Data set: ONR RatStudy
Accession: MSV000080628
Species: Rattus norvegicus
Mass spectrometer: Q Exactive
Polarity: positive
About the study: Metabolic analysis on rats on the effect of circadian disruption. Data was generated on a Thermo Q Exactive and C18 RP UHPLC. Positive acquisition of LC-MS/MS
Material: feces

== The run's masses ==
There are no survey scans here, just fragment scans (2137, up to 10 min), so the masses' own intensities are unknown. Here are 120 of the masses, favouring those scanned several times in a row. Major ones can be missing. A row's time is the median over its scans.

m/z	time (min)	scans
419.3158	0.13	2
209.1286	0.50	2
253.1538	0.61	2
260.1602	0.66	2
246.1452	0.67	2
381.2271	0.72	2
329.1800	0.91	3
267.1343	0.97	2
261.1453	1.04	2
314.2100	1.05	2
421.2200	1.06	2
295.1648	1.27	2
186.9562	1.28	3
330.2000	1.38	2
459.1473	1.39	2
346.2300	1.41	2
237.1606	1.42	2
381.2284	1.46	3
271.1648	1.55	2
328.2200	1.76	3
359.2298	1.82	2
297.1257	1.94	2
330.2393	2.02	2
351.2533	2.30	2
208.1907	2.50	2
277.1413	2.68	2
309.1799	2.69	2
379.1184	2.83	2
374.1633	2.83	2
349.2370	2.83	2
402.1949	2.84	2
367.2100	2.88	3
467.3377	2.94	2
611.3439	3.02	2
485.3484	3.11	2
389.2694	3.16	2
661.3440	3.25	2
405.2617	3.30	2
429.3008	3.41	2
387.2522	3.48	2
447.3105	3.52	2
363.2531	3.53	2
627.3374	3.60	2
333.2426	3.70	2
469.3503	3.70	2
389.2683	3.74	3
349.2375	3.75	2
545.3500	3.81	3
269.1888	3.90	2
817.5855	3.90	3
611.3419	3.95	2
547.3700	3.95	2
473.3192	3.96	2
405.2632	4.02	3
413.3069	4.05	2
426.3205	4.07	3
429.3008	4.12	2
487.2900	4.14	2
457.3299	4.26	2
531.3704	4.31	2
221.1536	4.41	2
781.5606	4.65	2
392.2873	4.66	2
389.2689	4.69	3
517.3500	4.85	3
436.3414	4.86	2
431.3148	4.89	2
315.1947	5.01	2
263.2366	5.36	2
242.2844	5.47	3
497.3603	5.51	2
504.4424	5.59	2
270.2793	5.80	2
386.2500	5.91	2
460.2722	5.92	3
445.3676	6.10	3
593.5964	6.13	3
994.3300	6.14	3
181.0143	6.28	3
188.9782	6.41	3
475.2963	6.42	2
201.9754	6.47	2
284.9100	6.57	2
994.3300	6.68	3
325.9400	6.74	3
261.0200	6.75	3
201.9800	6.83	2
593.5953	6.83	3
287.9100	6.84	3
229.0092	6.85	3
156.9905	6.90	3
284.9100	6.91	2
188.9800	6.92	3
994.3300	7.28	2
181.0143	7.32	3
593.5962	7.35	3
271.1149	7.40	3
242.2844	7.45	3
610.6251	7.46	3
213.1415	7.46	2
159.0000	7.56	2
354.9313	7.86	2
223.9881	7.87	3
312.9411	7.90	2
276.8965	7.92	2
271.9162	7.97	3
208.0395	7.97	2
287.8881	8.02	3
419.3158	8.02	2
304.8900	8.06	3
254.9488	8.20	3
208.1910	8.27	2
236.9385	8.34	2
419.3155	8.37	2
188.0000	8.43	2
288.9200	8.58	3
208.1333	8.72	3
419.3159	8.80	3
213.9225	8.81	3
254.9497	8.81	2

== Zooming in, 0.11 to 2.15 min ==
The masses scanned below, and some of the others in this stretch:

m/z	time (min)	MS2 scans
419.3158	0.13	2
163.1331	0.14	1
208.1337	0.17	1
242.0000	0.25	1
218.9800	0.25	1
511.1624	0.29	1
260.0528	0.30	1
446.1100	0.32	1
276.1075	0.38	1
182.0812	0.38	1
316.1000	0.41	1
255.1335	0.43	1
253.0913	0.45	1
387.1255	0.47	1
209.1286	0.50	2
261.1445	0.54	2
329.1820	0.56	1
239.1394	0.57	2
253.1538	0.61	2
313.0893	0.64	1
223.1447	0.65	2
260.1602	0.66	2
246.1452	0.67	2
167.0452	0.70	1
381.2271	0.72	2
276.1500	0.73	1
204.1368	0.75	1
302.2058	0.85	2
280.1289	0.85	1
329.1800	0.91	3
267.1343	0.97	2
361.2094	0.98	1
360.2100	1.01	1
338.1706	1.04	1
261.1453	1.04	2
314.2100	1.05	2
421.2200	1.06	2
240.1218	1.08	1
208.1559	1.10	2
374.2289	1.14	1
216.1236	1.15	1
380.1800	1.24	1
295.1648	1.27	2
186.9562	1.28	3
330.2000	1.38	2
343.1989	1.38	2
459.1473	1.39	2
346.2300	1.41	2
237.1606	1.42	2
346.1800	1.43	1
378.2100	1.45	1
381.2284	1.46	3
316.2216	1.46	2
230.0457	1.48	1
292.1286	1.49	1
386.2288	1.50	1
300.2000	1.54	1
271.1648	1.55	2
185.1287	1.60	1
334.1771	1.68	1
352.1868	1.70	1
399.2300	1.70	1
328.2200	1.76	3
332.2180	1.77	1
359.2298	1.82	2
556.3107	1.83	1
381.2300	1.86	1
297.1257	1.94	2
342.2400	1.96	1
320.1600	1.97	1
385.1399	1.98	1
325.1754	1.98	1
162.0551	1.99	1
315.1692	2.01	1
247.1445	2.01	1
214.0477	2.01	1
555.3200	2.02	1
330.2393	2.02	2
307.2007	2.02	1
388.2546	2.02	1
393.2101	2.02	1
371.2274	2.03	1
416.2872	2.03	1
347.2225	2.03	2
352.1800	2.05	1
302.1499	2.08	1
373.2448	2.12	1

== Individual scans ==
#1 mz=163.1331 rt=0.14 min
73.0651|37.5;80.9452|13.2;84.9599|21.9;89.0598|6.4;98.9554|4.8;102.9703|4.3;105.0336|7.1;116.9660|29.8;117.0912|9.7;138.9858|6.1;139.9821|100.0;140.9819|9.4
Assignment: Composition C8H19O3+; not identified further. Much of the strong signal is not assigned to this ion.

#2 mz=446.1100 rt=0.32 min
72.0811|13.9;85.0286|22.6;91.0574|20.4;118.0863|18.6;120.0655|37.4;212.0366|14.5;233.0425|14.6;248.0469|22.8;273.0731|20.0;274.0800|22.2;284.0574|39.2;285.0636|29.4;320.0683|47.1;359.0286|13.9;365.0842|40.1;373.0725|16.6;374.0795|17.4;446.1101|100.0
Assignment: Losses from the precursor: C6H10O5 to 284.0574. Fragments with one fitting formula: 120.0655 C4H10NO3+, 118.0863 C5H12NO2+, 85.0286 C4H5O2+, 72.0811 C4H10N+. Formula: undetermined. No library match.

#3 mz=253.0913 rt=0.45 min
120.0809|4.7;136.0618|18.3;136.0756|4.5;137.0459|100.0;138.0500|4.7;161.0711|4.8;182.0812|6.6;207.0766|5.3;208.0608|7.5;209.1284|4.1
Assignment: C10H13N4O4+; most likely C10H12N4O4 as [M+H]+. No structure assigned.
Fragment ions: m/z 120.0809 C8H10N+ | m/z 136.0756 C8H10NO+ | m/z 137.0459 C5H5N4O+ | m/z 161.0711 C9H9N2O+ (CH4N2O3 lost) | m/z 182.0812 C9H12NO3+ (CHN3O lost)
Structure candidates for C10H12N4O4 [M+H]+, most likely first: Deoxyinosine, O=c1[nH]cnc2c1ncn2C1CC(O)C(CO)O1, p=19% | O=c1[nH]cnc2c1ncn2C1OC(CO)CC1O, p=3% | none of these, p=78%

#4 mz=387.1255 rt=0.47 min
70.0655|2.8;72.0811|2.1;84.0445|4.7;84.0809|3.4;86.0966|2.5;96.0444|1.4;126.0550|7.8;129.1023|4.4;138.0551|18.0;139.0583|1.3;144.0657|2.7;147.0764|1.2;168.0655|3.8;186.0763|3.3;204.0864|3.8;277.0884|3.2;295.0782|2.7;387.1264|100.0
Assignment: Fragments with one fitting formula: 144.0657 C6H10NO3+, 86.0966 C5H12N+, 84.0809 C5H10N+, 84.0445 C4H6NO+, 72.0811 C4H10N+, 70.0655 C4H8N+. Formula: undetermined. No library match.

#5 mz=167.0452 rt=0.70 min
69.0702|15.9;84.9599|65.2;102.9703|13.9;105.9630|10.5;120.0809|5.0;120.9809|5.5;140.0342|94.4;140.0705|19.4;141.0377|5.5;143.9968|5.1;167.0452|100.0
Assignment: C7H7N2O3+; most likely C7H6N2O3 as [M+H]+. No structure assigned.

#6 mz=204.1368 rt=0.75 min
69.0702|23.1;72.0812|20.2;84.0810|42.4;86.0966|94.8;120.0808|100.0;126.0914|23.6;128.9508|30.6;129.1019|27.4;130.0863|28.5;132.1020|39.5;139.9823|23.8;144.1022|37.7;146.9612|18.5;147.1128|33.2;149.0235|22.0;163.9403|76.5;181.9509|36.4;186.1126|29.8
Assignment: C13H18NO+; most likely C13H17NO as [M+H]+. No structure assigned. Much of the strong signal is not assigned to this ion.

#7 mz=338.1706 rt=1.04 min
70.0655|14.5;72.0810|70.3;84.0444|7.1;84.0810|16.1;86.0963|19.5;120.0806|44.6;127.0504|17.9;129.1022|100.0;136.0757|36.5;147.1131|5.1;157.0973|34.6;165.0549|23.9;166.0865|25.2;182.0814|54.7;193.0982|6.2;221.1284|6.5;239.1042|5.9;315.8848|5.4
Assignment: [M+H]+ of C16H23N3O5; a weak lead is Val-Gly-Tyr, CC(C)C(N)C(=O)NCC(=O)NC(Cc1ccc(O)cc1)C(=O)O or something close to it.
Fragment ions: m/z 70.0655 C4H8N+ | m/z 72.0810 C4H10N+ | m/z 84.0444 C4H6NO+ | m/z 84.0810 C5H10N+ | m/z 86.0963 C5H12N+ | m/z 120.0806 C8H10N+ | m/z 127.0504 C5H7N2O2+ | m/z 129.1022 C6H13N2O+ | m/z 136.0757 C8H10NO+ | m/z 147.1131 C6H15N2O2+ | m/z 157.0973 C7H13N2O2+ | m/z 165.0549 C9H9O3+ | m/z 166.0865 C9H12NO2+ | m/z 182.0814 C9H12NO3+ | m/z 193.0982 C10H13N2O2+ | m/z 221.1284 C12H17N2O2+ | m/z 239.1042 C11H15N2O4+ (C5H9NO lost)
Structure candidates for C16H23N3O5 [M+H]+, most likely first: Val-Gly-Tyr, CC(C)C(N)C(=O)NCC(=O)NC(Cc1ccc(O)cc1)C(=O)O, p=34% | Gly-Val-Tyr, CC(C)C(NC(=O)CN)C(=O)NC(Cc1ccc(O)cc1)C(=O)O, p=8% | none of these, p=58%

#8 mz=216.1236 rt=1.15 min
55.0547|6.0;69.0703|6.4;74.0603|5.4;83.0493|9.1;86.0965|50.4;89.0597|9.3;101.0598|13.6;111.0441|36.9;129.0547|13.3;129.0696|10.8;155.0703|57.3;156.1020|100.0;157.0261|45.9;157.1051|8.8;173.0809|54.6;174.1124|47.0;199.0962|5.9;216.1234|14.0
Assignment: C10H18NO4+; most likely C10H17NO4 as [M+H]+. No structure assigned.
Fragment ions: m/z 55.0547 C4H7+ | m/z 69.0703 C5H9+ | m/z 74.0603 C3H8NO+ | m/z 83.0493 C5H7O+ | m/z 86.0965 C5H12N+ | m/z 89.0597 C4H9O2+ | m/z 101.0598 C5H9O2+ | m/z 111.0441 C6H7O2+ | m/z 129.0547 C6H9O3+ (C4H9NO lost) | m/z 155.0703 C8H11O3+ (C2H7NO lost) | m/z 156.1020 C8H14NO2+ (C2H4O2 lost) | m/z 173.0809 C8H13O4+ (C2H5N lost) | m/z 174.1124 C8H16NO3+ (C2H2O lost) | m/z 199.0962 C10H15O4+ (NH3 lost) | m/z 216.1234 C10H18NO4+ (precursor)

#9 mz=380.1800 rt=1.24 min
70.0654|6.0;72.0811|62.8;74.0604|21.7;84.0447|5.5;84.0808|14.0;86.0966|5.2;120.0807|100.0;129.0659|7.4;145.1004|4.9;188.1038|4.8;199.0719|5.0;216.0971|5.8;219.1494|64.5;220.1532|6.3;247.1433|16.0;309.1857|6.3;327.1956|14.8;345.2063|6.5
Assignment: [M+H]+ of C18H25N3O6; a weak lead is Val-Phe-Asp, CC(C)C(N)C(=O)NC(Cc1ccccc1)C(=O)NC(CC(=O)O)C(=O)O or something close to it.
Fragment ions: m/z 70.0654 C4H8N+ | m/z 72.0811 C4H10N+ | m/z 74.0604 C3H8NO+ | m/z 84.0447 C4H6NO+ | m/z 84.0808 C5H10N+ | m/z 86.0966 C5H12N+ | m/z 120.0807 C8H10N+ | m/z 129.0659 C5H9N2O2+ | m/z 145.1004 C11H13+ | m/z 188.1038 C7H14N3O3+ | m/z 199.0719 C8H11N2O4+ | m/z 216.0971 C8H14N3O4+ | m/z 219.1494 C13H19N2O+ | m/z 247.1433 C14H19N2O2+

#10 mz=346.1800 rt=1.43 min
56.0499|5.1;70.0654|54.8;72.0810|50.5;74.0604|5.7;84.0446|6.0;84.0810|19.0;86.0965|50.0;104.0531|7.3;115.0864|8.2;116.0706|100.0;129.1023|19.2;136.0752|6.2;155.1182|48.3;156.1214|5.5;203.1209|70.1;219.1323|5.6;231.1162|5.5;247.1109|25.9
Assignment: [M+H]+ of C15H27N3O4S; a weak lead is Val-Met-Pro, CSCCC(NC(=O)C(N)C(C)C)C(=O)N1CCCC1C(=O)O or something close to it. Class: Carboxylic acids and derivatives.
Fragment ions: m/z 56.0499 C3H6N+ | m/z 70.0654 C4H8N+ | m/z 72.0810 C4H10N+ | m/z 74.0604 C3H8NO+ | m/z 84.0446 C4H6NO+ | m/z 84.0810 C5H10N+ | m/z 86.0965 C5H12N+ | m/z 104.0531 C4H10NS+ | m/z 115.0864 C5H11N2O+ | m/z 116.0706 C5H10NO2+ | m/z 129.1023 C6H13N2O+ | m/z 136.0752 C8H10NO+ | m/z 155.1182 C8H15N2O+ | m/z 203.1209 C9H19N2OS+ | m/z 231.1162 C10H19N2O2S+ | m/z 247.1109 C10H19N2O3S+ (C5H9NO lost)
Structure candidates for C15H27N3O4S [M+H]+, most likely first: Val-Met-Pro, CSCCC(NC(=O)C(N)C(C)C)C(=O)N1CCCC1C(=O)O, p=41% | none of these, p=59%

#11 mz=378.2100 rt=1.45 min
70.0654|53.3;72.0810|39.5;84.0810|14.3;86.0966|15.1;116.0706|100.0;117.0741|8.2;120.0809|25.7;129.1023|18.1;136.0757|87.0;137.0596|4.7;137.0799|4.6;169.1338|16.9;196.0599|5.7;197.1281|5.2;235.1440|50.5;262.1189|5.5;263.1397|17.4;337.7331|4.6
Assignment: Fragments with one fitting formula: 120.0809 C8H10N+, 116.0706 C5H10NO2+, 86.0966 C5H12N+, 84.0810 C5H10N+, 72.0810 C4H10N+, 70.0654 C4H8N+. Formula: undetermined. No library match.

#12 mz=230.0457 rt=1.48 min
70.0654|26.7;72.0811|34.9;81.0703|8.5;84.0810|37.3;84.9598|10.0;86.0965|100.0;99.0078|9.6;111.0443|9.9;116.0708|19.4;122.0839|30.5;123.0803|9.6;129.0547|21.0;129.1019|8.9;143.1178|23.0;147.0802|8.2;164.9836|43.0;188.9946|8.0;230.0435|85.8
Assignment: Formula: undetermined. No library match.

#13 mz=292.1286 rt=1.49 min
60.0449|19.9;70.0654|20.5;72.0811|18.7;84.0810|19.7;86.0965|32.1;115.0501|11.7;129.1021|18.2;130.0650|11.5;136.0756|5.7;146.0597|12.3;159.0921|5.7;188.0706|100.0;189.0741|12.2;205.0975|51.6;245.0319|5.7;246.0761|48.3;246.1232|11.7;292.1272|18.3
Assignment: Likely NC(CO)C(=O)NC(Cc1c[nH]c2ccccc12)C(=O)O or a close isomer (C14H17N3O4, [M+H]+).
Fragment ions: m/z 60.0449 C2H6NO+ | m/z 70.0654 C4H8N+ | m/z 72.0811 C4H10N+ | m/z 84.0810 C5H10N+ | m/z 86.0965 C5H12N+ | m/z 115.0501 C4H7N2O2+ | m/z 129.1021 C6H13N2O+ | m/z 130.0650 C9H8N+ | m/z 136.0756 C8H10NO+ | m/z 146.0597 C9H8NO+ | m/z 159.0921 C10H11N2+ | m/z 188.0706 C11H10NO2+ | m/z 205.0975 C11H13N2O2+ (C3H5NO2 lost) | m/z 246.0761 C13H12NO4+ (CH6N2 lost) | m/z 246.1232 C13H16N3O2+ (CH2O2 lost) | m/z 292.1272 C14H18N3O4+ (precursor)

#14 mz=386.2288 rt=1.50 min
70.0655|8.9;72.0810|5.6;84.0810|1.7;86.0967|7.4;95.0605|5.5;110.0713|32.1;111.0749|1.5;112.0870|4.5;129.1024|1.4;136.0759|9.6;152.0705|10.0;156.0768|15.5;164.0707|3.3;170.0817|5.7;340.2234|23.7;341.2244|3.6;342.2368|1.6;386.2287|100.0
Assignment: Tentative composition C18H32N3O6+. This scan alone may not settle the call.
Fragment ions: m/z 70.0655 C4H8N+ | m/z 72.0810 C4H10N+ | m/z 84.0810 C5H10N+ | m/z 86.0967 C5H12N+ | m/z 95.0605 C5H7N2+ | m/z 110.0713 C5H8N3+ | m/z 112.0870 C5H10N3+ | m/z 129.1024 C6H13N2O+ | m/z 136.0759 C8H10NO+ | m/z 152.0705 C8H10NO2+ | m/z 156.0768 C6H10N3O2+ | m/z 164.0707 C9H10NO2+ | m/z 170.0817 C8H12NO3+ | m/z 340.2234 C17H30N3O4+ (CH2O2 lost) | m/z 342.2368 C17H32N3O4+ (CO2 lost) | m/z 386.2287 C18H32N3O6+ (precursor)

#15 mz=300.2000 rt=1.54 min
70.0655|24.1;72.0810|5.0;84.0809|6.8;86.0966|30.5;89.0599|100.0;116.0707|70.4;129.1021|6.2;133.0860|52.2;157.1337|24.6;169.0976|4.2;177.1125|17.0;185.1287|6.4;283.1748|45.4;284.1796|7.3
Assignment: Losses from the precursor: NH3 to 283.1748. Fragments with one fitting formula: 116.0707 C5H10NO2+, 89.0599 C4H9O2+, 86.0966 C5H12N+, 84.0809 C5H10N+, 70.0655 C4H8N+. Formula: undetermined. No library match.

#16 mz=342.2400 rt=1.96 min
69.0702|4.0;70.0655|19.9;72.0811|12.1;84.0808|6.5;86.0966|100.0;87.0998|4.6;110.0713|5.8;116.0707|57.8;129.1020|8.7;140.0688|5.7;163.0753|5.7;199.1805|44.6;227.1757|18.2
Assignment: [M+H]+ of C17H31N3O4; a weak lead is Ile-Ile-Pro, CCC(C)C(N)C(=O)NC(C(=O)N1CCCC1C(=O)O)C(C)CC or something close to it.
Fragment ions: m/z 69.0702 C5H9+ | m/z 70.0655 C4H8N+ | m/z 72.0811 C4H10N+ | m/z 84.0808 C5H10N+ | m/z 86.0966 C5H12N+ | m/z 110.0713 C5H8N3+ | m/z 116.0707 C5H10NO2+ | m/z 129.1020 C6H13N2O+ | m/z 163.0753 C10H11O2+ | m/z 199.1805 C11H23N2O+ | m/z 227.1757 C12H23N2O2+
Structure candidates for C17H31N3O4 [M+H]+, most likely first: Ile-Ile-Pro, CCC(C)C(N)C(=O)NC(C(=O)N1CCCC1C(=O)O)C(C)CC, p=25% | Ile-Leu-Pro, CCC(C)C(N)C(=O)NC(CC(C)C)C(=O)N1CCCC1C(=O)O, p=8% | Leu-Ile-Pro, CCC(C)C(NC(=O)C(N)CC(C)C)C(=O)N1CCCC1C(=O)O, p=5% | Leu-Leu-Pro, CC(C)CC(N)C(=O)NC(CC(C)C)C(=O)N1CCCC1C(=O)O, p=5% | none of these, p=57%

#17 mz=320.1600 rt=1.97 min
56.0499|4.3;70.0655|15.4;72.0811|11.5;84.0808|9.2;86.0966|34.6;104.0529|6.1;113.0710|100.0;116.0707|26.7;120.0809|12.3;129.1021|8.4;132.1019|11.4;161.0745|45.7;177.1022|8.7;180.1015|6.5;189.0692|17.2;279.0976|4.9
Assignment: Tentative composition C16H22N3O4+. This scan alone may not settle the call.
Fragment ions: m/z 56.0499 C3H6N+ | m/z 70.0655 C4H8N+ | m/z 72.0811 C4H10N+ | m/z 84.0808 C5H10N+ | m/z 86.0966 C5H12N+ | m/z 113.0710 C5H9N2O+ | m/z 116.0707 C5H10NO2+ | m/z 120.0809 C8H10N+ | m/z 129.1021 C6H13N2O+ | m/z 132.1019 C6H14NO2+ | m/z 177.1022 C10H13N2O+ | m/z 180.1015 C10H14NO2+ | m/z 189.0692 C15H9+

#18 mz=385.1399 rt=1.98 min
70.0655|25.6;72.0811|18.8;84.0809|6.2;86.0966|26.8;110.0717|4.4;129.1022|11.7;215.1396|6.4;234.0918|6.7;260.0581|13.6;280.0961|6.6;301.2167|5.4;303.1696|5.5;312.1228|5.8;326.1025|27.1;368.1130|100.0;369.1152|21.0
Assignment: Losses from the precursor: NH3 to 368.1130. Formula candidates: C20H21N2O6+ 0.69; C15H26N2NaO6S+ 0.13. Assuming C20H21N2O6+: assigned ions: 368.1130 C20H18NO6+, 326.1025 C18H16NO5+, 312.1228 C18H18NO4+, 280.0961 C17H14NO3+, 234.0918 C16H12NO+, 129.1022 C6H13N2O+, 86.0966 C5H12N+, 84.0809 C5H10N+, 72.0811 C4H10N+, 70.0655 C4H8N+. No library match.

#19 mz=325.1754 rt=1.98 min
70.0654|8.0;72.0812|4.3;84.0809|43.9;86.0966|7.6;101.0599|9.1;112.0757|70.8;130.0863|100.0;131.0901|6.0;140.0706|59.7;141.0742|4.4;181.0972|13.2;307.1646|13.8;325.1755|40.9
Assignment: Tentative composition C16H25N2O5+.
Fragment ions: m/z 70.0654 C4H8N+ | m/z 72.0812 C4H10N+ | m/z 84.0809 C5H10N+ | m/z 86.0966 C5H12N+ | m/z 101.0599 C5H9O2+ | m/z 112.0757 C6H10NO+ | m/z 130.0863 C6H12NO2+ | m/z 140.0706 C7H10NO2+ | m/z 181.0972 C9H13N2O2+ | m/z 307.1646 C16H23N2O4+ (H2O lost) | m/z 325.1755 C16H25N2O5+ (precursor)

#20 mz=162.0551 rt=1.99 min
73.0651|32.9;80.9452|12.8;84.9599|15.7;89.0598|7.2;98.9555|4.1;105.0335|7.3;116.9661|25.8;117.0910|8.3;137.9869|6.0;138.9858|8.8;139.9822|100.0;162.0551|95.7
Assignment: Tentative composition C9H8NO2+. This scan alone may not settle the call. Much of the strong signal is not assigned to this ion.

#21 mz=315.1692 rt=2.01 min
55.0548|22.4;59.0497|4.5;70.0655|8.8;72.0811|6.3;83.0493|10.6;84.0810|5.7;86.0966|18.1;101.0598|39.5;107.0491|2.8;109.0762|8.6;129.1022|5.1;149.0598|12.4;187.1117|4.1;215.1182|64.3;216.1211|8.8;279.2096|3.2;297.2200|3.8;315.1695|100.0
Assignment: Fragments with one fitting formula: 109.0762 C6H9N2+, 86.0966 C5H12N+, 84.0810 C5H10N+, 72.0811 C4H10N+, 70.0655 C4H8N+, 59.0497 C3H7O+, 55.0548 C4H7+. Formula candidates: C18H23N2O3+ 0.31. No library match.

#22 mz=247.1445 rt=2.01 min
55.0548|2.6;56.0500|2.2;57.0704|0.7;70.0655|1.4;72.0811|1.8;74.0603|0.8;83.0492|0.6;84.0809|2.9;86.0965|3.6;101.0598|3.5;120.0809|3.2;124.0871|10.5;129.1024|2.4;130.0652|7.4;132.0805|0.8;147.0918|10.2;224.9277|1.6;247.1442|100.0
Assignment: Composition C14H19N2O2+; not identified further.
Fragment ions: m/z 55.0548 C4H7+ | m/z 56.0500 C3H6N+ | m/z 57.0704 C4H9+ | m/z 70.0655 C4H8N+ | m/z 72.0811 C4H10N+ | m/z 74.0603 C3H8NO+ | m/z 83.0492 C5H7O+ | m/z 84.0809 C5H10N+ | m/z 86.0965 C5H12N+ | m/z 101.0598 C5H9O2+ | m/z 120.0809 C8H10N+ | m/z 129.1024 C6H13N2O+ | m/z 130.0652 C9H8N+ | m/z 132.0805 C9H10N+ | m/z 147.0918 C9H11N2+ | m/z 247.1442 C14H19N2O2+ (precursor)

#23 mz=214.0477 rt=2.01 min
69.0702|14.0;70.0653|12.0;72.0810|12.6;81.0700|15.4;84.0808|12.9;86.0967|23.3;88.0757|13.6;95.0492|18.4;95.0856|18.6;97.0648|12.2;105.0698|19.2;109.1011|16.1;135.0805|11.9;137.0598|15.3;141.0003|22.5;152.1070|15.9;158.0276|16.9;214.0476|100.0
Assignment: Tentative composition C10H9NNaO3+. This scan alone may not settle the call.

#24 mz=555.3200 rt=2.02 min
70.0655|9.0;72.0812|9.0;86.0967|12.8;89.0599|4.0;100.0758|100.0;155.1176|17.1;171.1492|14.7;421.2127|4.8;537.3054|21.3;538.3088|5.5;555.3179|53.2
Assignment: Tentative composition C30H43N4O6+. This scan alone may not settle the call.
Fragment ions: m/z 70.0655 C4H8N+ | m/z 72.0812 C4H10N+ | m/z 86.0967 C5H12N+ | m/z 100.0758 C5H10NO+ | m/z 155.1176 C8H15N2O+ | m/z 171.1492 C9H19N2O+ | m/z 421.2127 C25H29N2O4+ | m/z 537.3054 C30H41N4O5+ (H2O lost) | m/z 555.3179 C30H43N4O6+ (precursor)

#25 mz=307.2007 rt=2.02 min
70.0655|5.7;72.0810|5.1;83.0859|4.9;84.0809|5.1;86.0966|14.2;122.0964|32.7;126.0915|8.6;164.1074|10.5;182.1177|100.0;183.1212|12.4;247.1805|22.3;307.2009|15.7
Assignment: Tentative composition C17H27N2O3+.
Fragment ions: m/z 70.0655 C4H8N+ | m/z 72.0810 C4H10N+ | m/z 83.0859 C6H11+ | m/z 84.0809 C5H10N+ | m/z 86.0966 C5H12N+ | m/z 122.0964 C8H12N+ | m/z 126.0915 C7H12NO+ | m/z 164.1074 C10H14NO+ | m/z 182.1177 C10H16NO2+ | m/z 247.1805 C15H23N2O+ (C2H4O2 lost) | m/z 307.2009 C17H27N2O3+ (precursor)

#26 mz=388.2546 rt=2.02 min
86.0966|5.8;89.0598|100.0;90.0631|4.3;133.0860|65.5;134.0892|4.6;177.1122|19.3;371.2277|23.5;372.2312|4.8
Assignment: [M+NH4]+ of C16H34O9, probably Octaethylene glycol, OCCOCCOCCOCCOCCOCCOCCOCCO. Class: Organooxygen compounds.
Fragment ions: m/z 89.0598 C4H9O2+ (*CCOCCO) | m/z 133.0860 C6H13O3+ (*CCOCCOCCO) | m/z 177.1122 C8H17O4+ (*CCOCCOCCOCCO) | m/z 371.2277 C16H35O9+ (NH3 lost)
Structure candidates for C16H34O9 [M+NH4]+, most likely first: Octaethylene glycol, OCCOCCOCCOCCOCCOCCOCCOCCO, p=72% | none of these, p=28%

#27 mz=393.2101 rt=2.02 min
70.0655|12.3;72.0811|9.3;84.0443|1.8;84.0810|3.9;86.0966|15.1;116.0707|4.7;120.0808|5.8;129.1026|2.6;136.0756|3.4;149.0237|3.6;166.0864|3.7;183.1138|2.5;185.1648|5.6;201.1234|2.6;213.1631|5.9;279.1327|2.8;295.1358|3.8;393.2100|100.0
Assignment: Appears at about the same time as scan 26, and the two masses fit one molecule, C16H34O9, as [M+NH4]+ there and [M+Na]+ here. Going by this scan only: Tentative composition C17H30N4NaO5+. This spectrum alone may not be enough to confirm it.
Fragment ions: m/z 70.0655 C4H8N+ | m/z 72.0811 C4H10N+ | m/z 84.0443 C4H6NO+ | m/z 84.0810 C5H10N+ | m/z 86.0966 C5H12N+ | m/z 116.0707 C5H10NO2+ | m/z 120.0808 C8H10N+ | m/z 129.1026 C6H13N2O+ | m/z 136.0756 C8H10NO+ | m/z 149.0237 C8H5O3+ | m/z 166.0864 C9H12NO2+ | m/z 185.1648 C10H21N2O+ | m/z 201.1234 C9H17N2O3+ | m/z 295.1358 C11H20N4NaO4+ (C6H10O lost) | m/z 393.2100 C17H30N4NaO5+ (precursor)

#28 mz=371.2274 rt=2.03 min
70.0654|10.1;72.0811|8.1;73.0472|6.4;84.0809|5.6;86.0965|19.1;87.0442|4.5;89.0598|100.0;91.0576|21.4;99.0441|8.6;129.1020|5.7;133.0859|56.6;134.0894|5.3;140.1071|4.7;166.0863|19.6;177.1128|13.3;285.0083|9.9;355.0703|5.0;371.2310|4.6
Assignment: Elutes with scan 26, and the two masses fit one molecule, C16H34O9, as [M+NH4]+ there and [M+H]+ here. Without that clue: Fragments with one fitting formula: 89.0598 C4H9O2+, 86.0965 C5H12N+, 84.0809 C5H10N+, 72.0811 C4H10N+, 70.0654 C4H8N+. Formula: undetermined. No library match.

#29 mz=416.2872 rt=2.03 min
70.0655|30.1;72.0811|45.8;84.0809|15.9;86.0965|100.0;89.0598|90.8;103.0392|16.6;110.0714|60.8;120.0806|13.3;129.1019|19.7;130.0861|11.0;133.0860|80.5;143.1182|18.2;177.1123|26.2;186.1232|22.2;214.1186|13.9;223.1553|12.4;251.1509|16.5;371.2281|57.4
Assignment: Tentative composition C18H42NO9+. This scan alone may not settle the call.
Fragment ions: m/z 89.0598 C4H9O2+ | m/z 103.0392 C4H7O3+ | m/z 133.0860 C6H13O3+ | m/z 177.1123 C8H17O4+ | m/z 223.1553 C10H23O5+ | m/z 371.2281 C16H35O9+ (C2H7N lost)

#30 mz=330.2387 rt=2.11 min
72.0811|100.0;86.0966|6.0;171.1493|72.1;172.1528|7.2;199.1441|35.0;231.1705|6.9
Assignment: C16H32N3O4+; most likely C16H31N3O4 as [M+H]+. No structure assigned.
Fragment ions: m/z 72.0811 C4H10N+ | m/z 86.0966 C5H12N+ | m/z 171.1493 C9H19N2O+ | m/z 199.1441 C10H19N2O2+ | m/z 231.1705 C11H23N2O3+ (C5H9NO lost)
Structure candidates for C16H31N3O4 [M+H]+, most likely first: Val-Val-Leu, CC(C)CC(NC(=O)C(NC(=O)C(N)C(C)C)C(C)C)C(=O)O, p=29% | Val-Val-Ile, CCC(C)C(NC(=O)C(NC(=O)C(N)C(C)C)C(C)C)C(=O)O, p=18% | none of these, p=53%

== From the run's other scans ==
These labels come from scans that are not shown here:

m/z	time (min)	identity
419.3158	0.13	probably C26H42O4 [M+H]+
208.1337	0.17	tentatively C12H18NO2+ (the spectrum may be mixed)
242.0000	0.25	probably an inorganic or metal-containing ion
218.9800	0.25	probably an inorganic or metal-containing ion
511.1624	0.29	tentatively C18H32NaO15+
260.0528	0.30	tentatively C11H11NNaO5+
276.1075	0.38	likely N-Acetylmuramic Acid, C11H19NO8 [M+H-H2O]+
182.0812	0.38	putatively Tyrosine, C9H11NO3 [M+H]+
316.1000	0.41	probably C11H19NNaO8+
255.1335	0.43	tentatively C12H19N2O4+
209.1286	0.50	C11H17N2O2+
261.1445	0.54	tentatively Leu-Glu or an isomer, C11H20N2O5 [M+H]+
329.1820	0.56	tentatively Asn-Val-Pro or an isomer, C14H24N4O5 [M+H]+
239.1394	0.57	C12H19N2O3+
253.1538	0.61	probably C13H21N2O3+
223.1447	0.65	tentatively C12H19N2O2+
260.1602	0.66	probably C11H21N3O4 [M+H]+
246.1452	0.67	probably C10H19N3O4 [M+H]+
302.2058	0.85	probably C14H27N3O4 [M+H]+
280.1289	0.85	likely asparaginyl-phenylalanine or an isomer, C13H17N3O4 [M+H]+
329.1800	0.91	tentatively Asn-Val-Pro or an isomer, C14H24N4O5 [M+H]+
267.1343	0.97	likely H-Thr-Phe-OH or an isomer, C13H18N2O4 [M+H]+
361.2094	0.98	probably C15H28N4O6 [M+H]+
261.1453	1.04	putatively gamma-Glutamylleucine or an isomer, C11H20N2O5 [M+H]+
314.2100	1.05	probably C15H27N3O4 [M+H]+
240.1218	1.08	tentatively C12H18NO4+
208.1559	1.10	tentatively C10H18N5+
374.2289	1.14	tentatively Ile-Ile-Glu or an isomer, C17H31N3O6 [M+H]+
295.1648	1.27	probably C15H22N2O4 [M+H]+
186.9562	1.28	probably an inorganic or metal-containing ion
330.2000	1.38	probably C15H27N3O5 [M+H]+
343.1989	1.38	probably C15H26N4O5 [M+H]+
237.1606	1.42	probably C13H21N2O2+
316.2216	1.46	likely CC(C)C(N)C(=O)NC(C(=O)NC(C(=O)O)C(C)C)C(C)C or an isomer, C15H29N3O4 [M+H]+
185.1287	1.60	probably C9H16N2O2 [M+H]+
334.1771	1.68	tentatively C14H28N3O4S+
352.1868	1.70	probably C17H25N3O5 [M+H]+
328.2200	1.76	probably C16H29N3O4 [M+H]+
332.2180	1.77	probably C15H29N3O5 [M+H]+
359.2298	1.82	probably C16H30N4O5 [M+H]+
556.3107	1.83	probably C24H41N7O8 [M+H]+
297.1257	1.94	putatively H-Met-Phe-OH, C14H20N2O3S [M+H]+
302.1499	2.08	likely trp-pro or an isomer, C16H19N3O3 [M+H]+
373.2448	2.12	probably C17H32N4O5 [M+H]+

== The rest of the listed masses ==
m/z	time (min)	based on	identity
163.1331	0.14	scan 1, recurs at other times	probably C8H19O3+ (the spectrum may be mixed) (perhaps background, or a peak's tail)
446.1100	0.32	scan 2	unassigned
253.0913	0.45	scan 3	probably C10H12N4O4 [M+H]+
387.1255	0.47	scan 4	unassigned
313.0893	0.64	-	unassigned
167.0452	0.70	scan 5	probably C7H6N2O3 [M+H]+
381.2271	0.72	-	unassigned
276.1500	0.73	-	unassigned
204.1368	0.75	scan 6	probably C13H17NO [M+H]+ (the spectrum may be mixed)
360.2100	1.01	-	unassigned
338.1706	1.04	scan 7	tentatively Val-Gly-Tyr or an isomer, C16H23N3O5 [M+H]+
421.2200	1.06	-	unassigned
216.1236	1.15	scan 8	probably C10H17NO4 [M+H]+
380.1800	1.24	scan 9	tentatively Val-Phe-Asp or an isomer, C18H25N3O6 [M+H]+
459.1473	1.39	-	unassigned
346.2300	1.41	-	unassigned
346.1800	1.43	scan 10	tentatively Val-Met-Pro or an isomer, C15H27N3O4S [M+H]+
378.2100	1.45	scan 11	unassigned
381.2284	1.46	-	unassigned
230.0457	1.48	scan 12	unassigned
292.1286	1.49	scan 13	likely NC(CO)C(=O)NC(Cc1c[nH]c2ccccc12)C(=O)O or an isomer, C14H17N3O4 [M+H]+
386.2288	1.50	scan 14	tentatively C18H32N3O6+
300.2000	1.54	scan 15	unassigned
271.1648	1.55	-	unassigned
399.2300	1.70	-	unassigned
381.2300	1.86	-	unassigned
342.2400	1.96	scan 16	tentatively Ile-Ile-Pro or an isomer, C17H31N3O4 [M+H]+
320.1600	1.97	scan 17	tentatively C16H22N3O4+
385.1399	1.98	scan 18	unassigned
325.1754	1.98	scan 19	tentatively C16H25N2O5+
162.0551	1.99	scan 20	tentatively C9H8NO2+ (the spectrum may be mixed)
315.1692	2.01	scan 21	unassigned
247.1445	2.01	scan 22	C14H19N2O2+
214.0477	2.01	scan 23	tentatively C10H9NNaO3+
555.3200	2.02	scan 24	tentatively C30H43N4O6+
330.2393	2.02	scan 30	probably C16H31N3O4 [M+H]+
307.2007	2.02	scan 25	tentatively C17H27N2O3+
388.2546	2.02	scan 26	likely Octaethylene glycol, C16H34O9 [M+NH4]+, usually a lab contaminant
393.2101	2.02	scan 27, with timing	tentatively C17H30N4NaO5+, though it may just be [M+Na]+ of the molecule that gives 388.2546 (likely Octaethylene glycol), usually a lab contaminant
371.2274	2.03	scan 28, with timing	probably [M+H]+ of the molecule that gives 388.2546 (likely Octaethylene glycol), usually a lab contaminant
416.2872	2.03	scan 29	tentatively C18H42NO9+
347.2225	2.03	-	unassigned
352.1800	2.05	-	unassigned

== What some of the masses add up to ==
- At 2.02 min, 2 masses probably come from one molecule, likely Octaethylene glycol (C16H34O9), usually a lab contaminant: 388.2546 [M+NH4]+ and 371.2274 [M+H]+.